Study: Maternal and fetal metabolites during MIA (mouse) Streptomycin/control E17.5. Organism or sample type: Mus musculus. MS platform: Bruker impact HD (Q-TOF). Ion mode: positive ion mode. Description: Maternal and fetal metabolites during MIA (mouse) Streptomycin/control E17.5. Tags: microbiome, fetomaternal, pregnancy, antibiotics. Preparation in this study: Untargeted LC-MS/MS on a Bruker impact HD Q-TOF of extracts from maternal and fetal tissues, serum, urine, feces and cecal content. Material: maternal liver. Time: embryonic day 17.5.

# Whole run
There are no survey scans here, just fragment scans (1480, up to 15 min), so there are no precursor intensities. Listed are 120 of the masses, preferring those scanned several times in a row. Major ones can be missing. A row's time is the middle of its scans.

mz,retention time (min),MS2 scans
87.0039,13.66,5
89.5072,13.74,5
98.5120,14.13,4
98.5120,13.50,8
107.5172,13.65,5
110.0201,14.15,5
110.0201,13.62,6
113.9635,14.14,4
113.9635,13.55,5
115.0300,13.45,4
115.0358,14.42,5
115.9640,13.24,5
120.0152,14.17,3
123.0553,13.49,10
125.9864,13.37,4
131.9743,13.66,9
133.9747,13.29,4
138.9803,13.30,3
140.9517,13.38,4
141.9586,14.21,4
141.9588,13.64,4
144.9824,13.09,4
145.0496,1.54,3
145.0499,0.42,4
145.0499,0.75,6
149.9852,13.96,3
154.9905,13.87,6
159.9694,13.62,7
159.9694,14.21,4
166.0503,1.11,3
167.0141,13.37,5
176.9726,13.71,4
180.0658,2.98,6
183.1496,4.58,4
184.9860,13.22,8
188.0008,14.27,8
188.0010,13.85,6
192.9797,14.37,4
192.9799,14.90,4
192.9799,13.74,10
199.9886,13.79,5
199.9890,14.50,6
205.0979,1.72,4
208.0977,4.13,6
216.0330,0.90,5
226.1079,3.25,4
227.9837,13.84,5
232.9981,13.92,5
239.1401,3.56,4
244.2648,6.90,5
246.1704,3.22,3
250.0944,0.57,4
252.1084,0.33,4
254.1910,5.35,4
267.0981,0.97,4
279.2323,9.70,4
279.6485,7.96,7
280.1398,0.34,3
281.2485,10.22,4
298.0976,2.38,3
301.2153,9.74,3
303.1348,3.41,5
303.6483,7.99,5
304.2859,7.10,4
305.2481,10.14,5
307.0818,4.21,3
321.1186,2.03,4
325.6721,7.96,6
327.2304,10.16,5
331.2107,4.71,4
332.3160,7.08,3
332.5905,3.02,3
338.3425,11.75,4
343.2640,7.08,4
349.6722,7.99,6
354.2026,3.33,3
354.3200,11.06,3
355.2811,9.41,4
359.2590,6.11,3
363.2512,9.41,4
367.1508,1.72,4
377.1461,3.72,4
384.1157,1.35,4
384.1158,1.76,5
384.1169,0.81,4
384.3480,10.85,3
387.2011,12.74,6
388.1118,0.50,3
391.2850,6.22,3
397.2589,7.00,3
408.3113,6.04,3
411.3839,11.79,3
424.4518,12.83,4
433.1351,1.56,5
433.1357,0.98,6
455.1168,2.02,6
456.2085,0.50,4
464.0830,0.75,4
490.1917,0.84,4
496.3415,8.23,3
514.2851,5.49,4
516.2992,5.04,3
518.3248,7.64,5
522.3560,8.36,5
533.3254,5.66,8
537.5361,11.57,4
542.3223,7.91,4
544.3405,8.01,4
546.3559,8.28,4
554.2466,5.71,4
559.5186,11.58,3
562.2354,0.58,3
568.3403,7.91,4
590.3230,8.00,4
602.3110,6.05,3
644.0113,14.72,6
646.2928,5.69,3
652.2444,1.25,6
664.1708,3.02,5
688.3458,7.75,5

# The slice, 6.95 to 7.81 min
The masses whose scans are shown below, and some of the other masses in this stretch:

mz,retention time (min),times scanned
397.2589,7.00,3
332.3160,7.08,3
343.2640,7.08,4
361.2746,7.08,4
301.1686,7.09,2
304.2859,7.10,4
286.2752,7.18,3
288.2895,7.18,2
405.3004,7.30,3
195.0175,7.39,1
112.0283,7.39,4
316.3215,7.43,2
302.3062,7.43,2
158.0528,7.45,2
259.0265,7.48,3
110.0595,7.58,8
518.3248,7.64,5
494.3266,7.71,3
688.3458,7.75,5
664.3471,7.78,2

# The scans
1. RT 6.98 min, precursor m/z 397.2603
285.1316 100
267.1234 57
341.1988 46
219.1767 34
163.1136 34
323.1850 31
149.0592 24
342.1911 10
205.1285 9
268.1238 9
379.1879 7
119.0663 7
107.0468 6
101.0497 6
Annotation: [M+H]+ of C22H36O6; best candidate, uncertain: CC(C)(C)c1cc(CCC(=O)OCC(CO)(CO)CO)cc(C(C)(C)C)c1O. This scan alone may not settle the call.
Annotated peaks:
  341.1988 = C18H29O6+ (loss of C4H8)
  323.1850 = C18H27O5+ (loss of C4H10O)
  285.1316 = C14H21O6+
  267.1234 = C14H19O5+
  149.0592 = C9H9O2+
Possible structures for C22H36O6 [M+H]+ (probability):
  CC(C)(C)c1cc(CCC(=O)OCC(CO)(CO)CO)cc(C(C)(C)C)c1O (0.62)
  something else (0.38)

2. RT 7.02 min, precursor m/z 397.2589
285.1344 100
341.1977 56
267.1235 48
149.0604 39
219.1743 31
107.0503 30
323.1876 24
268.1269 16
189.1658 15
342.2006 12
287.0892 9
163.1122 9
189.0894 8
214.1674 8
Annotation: [M+H]+ of C22H36O6; a weak lead is CC(C)(C)c1cc(CCC(=O)OCC(CO)(CO)CO)cc(C(C)(C)C)c1O or something close to it. Likely class: Fatty Acyls.
Annotated peaks:
  341.1977 = C18H29O6+ (loss of C4H8)
  323.1876 = C18H27O5+ (loss of C4H10O)
  285.1344 = C14H21O6+
  267.1235 = C14H19O5+
  219.1743 = C15H23O+
  163.1122 = C11H15O+
  149.0604 = C9H9O2+
  107.0503 = C7H7O+
Possible structures for C22H36O6 [M+H]+ (probability):
  CC(C)(C)c1cc(CCC(=O)OCC(CO)(CO)CO)cc(C(C)(C)C)c1O (0.46)
  something else (0.54)

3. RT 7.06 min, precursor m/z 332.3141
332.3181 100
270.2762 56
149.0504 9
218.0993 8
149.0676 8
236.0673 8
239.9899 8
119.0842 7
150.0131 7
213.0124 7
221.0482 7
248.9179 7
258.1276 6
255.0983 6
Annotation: Ion formula probably C19H42NO3+. This scan alone may not settle the call.

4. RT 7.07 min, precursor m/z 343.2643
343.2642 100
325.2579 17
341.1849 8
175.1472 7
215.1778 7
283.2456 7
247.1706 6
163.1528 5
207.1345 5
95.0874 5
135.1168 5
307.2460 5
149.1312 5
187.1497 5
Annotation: Ion formula probably C23H35O2+. This scan alone may not settle the call.

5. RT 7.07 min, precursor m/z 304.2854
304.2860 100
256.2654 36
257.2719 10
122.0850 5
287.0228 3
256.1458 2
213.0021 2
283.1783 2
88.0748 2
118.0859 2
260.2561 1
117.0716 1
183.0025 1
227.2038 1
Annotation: Composition C17H38NO3+; not identified further. This scan alone may not settle the call.
Annotated peaks:
  304.2860 = C17H38NO3+ precursor
  256.2654 = C16H34NO+ (loss of CH4O2)
  118.0859 = C5H12NO2+
  88.0748 = C4H10NO+

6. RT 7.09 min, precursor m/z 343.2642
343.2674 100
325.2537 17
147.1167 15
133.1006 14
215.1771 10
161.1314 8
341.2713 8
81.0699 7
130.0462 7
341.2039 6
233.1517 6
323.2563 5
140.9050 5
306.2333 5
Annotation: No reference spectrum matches. Ranked ion formulas (unconfirmed): C23H35O2+, score 0.82. If C23H35O2+: fragments: 325.2537 C23H33O+, 147.1167 C11H15+, 133.1006 C10H13+, 81.0699 C6H9+. Neutral losses: H2O to 325.2537.

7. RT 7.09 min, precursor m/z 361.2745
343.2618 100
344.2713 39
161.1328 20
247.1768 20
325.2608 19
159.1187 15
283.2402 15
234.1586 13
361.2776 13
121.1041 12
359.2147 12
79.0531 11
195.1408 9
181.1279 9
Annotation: Composition C23H37O3+; not identified further.
Annotated peaks:
  361.2776 = C23H37O3+ precursor
  343.2618 = C23H35O2+ (loss of H2O)
  161.1328 = C12H17+
  79.0531 = C6H7+

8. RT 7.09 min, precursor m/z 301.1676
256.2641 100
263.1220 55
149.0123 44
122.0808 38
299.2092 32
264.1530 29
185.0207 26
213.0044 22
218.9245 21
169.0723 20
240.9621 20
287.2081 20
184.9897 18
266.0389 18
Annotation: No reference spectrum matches. No formula scored well.

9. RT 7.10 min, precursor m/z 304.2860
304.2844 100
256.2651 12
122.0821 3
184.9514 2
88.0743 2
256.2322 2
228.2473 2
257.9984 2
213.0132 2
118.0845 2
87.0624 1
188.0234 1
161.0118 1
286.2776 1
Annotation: Ion formula probably C17H38NO3+.

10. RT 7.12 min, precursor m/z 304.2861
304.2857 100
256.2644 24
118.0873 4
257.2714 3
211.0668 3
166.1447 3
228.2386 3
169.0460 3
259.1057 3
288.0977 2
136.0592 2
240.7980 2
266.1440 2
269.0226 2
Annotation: Ion formula probably C17H38NO3+.
Annotated peaks:
  304.2857 = C17H38NO3+ precursor
  256.2644 = C16H34NO+ (loss of CH4O2)
  118.0873 = C5H12NO2+

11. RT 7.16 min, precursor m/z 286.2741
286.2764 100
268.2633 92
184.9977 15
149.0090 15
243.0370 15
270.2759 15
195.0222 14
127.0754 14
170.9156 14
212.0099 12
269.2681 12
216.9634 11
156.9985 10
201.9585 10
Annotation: Composition C17H36NO2+; not identified further.

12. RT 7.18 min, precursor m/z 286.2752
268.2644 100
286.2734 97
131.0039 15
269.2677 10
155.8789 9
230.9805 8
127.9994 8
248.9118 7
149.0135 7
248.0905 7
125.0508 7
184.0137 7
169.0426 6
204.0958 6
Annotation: Likely formula C17H35NO2 ([M+H]+, ion C17H36NO2+).
Annotated peaks:
  286.2734 = C17H36NO2+ precursor
  268.2644 = C17H34NO+ (loss of H2O)

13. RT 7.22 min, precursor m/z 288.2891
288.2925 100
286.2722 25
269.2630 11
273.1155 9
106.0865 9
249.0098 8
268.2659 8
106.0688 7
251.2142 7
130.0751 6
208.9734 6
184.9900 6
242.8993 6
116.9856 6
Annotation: Ion formula probably C17H38NO2+.

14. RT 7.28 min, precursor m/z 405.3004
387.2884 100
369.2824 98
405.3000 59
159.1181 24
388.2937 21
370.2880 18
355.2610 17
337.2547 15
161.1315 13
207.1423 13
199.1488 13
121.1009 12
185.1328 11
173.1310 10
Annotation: Composition C25H41O4+; not identified further. Likely class: Steroids and steroid derivatives.
Annotated peaks:
  405.3000 = C25H41O4+ precursor
  387.2884 = C25H39O3+ (loss of H2O)
  369.2824 = C25H37O2+ (loss of 2 H2O)
  337.2547 = C24H33O+
  199.1488 = C15H19+
  185.1328 = C14H17+
  161.1315 = C12H17+
  159.1181 = C12H15+
  121.1009 = C9H13+

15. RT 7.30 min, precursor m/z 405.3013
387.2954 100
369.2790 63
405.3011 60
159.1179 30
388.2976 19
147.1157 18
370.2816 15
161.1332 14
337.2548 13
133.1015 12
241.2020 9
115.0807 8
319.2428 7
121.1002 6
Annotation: Composition C25H41O4+; not identified further. This scan alone may not settle the call.

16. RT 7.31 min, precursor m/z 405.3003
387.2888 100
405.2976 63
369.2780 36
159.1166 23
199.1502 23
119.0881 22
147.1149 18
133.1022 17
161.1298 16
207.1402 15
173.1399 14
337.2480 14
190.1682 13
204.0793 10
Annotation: Composition C25H41O4+; not identified further. Likely class: Steroids and steroid derivatives.
Annotated peaks:
  405.2976 = C25H41O4+ precursor
  387.2888 = C25H39O3+ (loss of H2O)
  369.2780 = C25H37O2+ (loss of 2 H2O)
  207.1402 = C13H19O2+
  199.1502 = C15H19+
  159.1166 = C12H15+
  133.1022 = C10H13+
Possible structures for C25H40O4 [M+H]+ (probability):
  COC(=O)CCC(C)C1CCC2C3CCC4CC(O)CCC4(C)C3C3OC3C12C (0.10)
  7b-Hydroxy-3-oxo-5b-cholan-24-oate, COC(=O)CCC(C)C1CCC2C3C(O)CC4CC(=O)CCC4(C)C3CCC12C (0.05)
  COC(=O)CCC(C)C1CCC2C3C(=O)CC4CC(O)CCC4(C)C3CCC12C (0.04)
  something else (0.81)

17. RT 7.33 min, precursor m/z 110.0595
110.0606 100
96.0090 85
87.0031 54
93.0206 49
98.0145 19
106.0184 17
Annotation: Ion formula probably C6H8NO+. This scan alone may not settle the call. Some main peaks are unassigned, so the spectrum may be mixed.

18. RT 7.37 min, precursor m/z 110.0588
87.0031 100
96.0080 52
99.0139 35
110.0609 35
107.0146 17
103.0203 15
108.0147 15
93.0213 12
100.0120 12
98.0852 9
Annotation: Ion formula probably C6H8NO+. Some main peaks are unassigned, so the spectrum may be mixed.

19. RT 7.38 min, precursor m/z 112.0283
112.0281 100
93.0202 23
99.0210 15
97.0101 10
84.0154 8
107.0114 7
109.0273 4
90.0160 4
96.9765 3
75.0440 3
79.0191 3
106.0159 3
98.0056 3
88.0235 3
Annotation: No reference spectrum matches. No formula scored well.

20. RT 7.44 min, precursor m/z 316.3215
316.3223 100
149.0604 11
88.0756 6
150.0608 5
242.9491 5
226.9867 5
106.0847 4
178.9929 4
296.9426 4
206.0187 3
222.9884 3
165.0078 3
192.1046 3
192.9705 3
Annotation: Ion formula probably C19H42NO2+.

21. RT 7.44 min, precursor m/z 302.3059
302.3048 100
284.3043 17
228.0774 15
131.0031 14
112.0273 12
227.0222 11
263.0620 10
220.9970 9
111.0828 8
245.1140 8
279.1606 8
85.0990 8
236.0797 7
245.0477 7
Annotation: Ion formula probably C18H40NO2+.

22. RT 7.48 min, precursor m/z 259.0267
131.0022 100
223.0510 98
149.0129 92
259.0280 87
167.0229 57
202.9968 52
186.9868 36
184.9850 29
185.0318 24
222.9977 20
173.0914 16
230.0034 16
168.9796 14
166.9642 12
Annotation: Reads as metal adduct ion.

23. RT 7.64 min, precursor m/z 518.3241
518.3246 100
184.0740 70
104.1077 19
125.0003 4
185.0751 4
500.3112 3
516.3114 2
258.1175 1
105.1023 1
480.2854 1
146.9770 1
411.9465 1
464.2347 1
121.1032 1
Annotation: Lipid: LPC 18:3 (C26H48NO7P, [M+H]+).
Annotated peaks:
  518.3246 = C26H49NO7P+ precursor
  500.3112 = C26H47NO6P+ (loss of H2O)
  184.0740 = C5H15NO4P+
  125.0003 = C2H6O4P+
  104.1077 = C5H14NO+

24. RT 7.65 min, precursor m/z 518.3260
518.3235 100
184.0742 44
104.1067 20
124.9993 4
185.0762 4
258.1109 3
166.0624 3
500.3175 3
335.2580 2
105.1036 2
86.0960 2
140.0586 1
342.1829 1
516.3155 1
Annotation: Lipid: LPC 18:3 (C26H48NO7P, [M+H]+). Double-bond position and branching are not determined.
Annotated peaks:
  518.3235 = C26H49NO7P+ precursor
  500.3175 = C26H47NO6P+ (loss of H2O)
  335.2580 = C21H35O3+
  258.1109 = C8H21NO6P+
  184.0742 = C5H15NO4P+
  166.0624 = C5H13NO3P+
  124.9993 = C2H6O4P+
  104.1067 = C5H14NO+

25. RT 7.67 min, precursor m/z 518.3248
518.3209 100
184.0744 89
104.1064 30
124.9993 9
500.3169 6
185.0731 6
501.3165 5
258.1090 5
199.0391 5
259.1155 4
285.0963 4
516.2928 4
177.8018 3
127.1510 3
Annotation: lysophosphatidylcholine; LPC 18:3; C26H48NO7P; [M+H]+. Double-bond position and branching are not determined.
Annotated peaks:
  518.3209 = C26H49NO7P+ precursor
  500.3169 = C26H47NO6P+ (loss of H2O)
  258.1090 = C8H21NO6P+
  199.0391 = C12H7O3+
  184.0744 = C5H15NO4P+
  124.9993 = C2H6O4P+
  104.1064 = C5H14NO+

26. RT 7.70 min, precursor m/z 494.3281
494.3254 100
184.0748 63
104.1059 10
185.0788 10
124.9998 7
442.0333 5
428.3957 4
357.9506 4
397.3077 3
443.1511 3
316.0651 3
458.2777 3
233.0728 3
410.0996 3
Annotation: Ion formula probably C24H49NO7P+. Likely class: Glycerophospholipids.
Annotated peaks:
  494.3254 = C24H49NO7P+ precursor
  397.3077 = C20H46O5P+ (loss of C4H3NO2)
  124.9998 = C2H6O4P+
  104.1059 = C5H14NO+

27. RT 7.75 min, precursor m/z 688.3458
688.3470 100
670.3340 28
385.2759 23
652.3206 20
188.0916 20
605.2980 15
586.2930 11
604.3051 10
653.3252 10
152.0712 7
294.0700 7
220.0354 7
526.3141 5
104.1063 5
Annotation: Ion formula probably C33H55NO12P+.
Annotated peaks:
  688.3470 = C33H55NO12P+ precursor
  670.3340 = C33H53NO11P+ (loss of H2O)
  652.3206 = C33H51NO10P+ (loss of 2 H2O)
  604.3051 = C32H47NO8P+
  586.2930 = C32H45NO7P+
  385.2759 = C25H37O3+
  188.0916 = C8H14NO4+
  152.0712 = C8H10NO2+
  104.1063 = C5H14NO+
Possible structures for C33H54NO12P [M+H]+ (probability):
  CCC=CCC=CCC=CCC=CCC=CCC=CCCC(=O)OC(CO)COP(=O)(O)OCCNCC1(O)OCC(O)C(O)C1O (0.18)
  CCC=CCC=CCC=CCC=CCC=CCC=CCCC(=O)OCC(O)COP(=O)(O)OCCNCC1(O)OCC(O)C(O)C1O (0.18)
  something else (0.64)

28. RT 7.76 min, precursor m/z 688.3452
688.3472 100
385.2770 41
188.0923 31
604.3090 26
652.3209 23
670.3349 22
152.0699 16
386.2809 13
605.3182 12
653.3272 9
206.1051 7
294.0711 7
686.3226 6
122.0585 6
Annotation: Ion formula probably C33H55NO12P+.
Annotated peaks:
  688.3472 = C33H55NO12P+ precursor
  670.3349 = C33H53NO11P+ (loss of H2O)
  652.3209 = C33H51NO10P+ (loss of 2 H2O)
  385.2770 = C25H37O3+
  188.0923 = C8H14NO4+
  152.0699 = C8H10NO2+
Possible structures for C33H54NO12P [M+H]+ (probability):
  CCC=CCC=CCC=CCC=CCC=CCC=CCCC(=O)OC(CO)COP(=O)(O)OCCNCC1(O)OCC(O)C(O)C1O (0.18)
  CCC=CCC=CCC=CCC=CCC=CCC=CCCC(=O)OCC(O)COP(=O)(O)OCCNCC1(O)OCC(O)C(O)C1O (0.18)
  something else (0.64)

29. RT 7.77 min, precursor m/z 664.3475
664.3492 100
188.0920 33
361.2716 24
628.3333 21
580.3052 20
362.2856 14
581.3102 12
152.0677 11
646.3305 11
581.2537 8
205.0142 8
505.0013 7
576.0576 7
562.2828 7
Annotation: Ion formula probably C31H55NO12P+. This scan alone may not settle the call.

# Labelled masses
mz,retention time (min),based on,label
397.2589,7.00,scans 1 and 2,"tentatively CC(C)(C)c1cc(CCC(=O)OCC(CO)(CO)CO)cc(C(C)(C)C)c1O, C22H36O6 [M+H]+, usually a lab contaminant"
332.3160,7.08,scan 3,tentatively C19H42NO3+
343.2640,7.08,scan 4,tentatively C23H35O2+
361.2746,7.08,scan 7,C23H37O3+
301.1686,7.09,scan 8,unknown
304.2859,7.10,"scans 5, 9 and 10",probably C17H38NO3+
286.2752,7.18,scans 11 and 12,probably C17H35NO2 [M+H]+
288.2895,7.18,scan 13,tentatively C17H38NO2+
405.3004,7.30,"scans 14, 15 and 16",C25H41O4+
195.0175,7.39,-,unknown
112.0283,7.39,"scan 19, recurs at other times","unknown (perhaps background, or a peak's tail)"
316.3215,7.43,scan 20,tentatively C19H42NO2+
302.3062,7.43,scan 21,tentatively C18H40NO2+
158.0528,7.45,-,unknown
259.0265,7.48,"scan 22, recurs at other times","probably a metal adduct ion (perhaps background, or a peak's tail)"
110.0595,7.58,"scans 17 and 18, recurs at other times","tentatively C6H8NO+ (the spectrum may be mixed) (perhaps background, or a peak's tail)"
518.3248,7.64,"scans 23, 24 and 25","LPC 18:3, C26H48NO7P [M+H]+"
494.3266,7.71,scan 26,tentatively C24H49NO7P+
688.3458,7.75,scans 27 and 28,tentatively C33H55NO12P+
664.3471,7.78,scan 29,tentatively C31H55NO12P+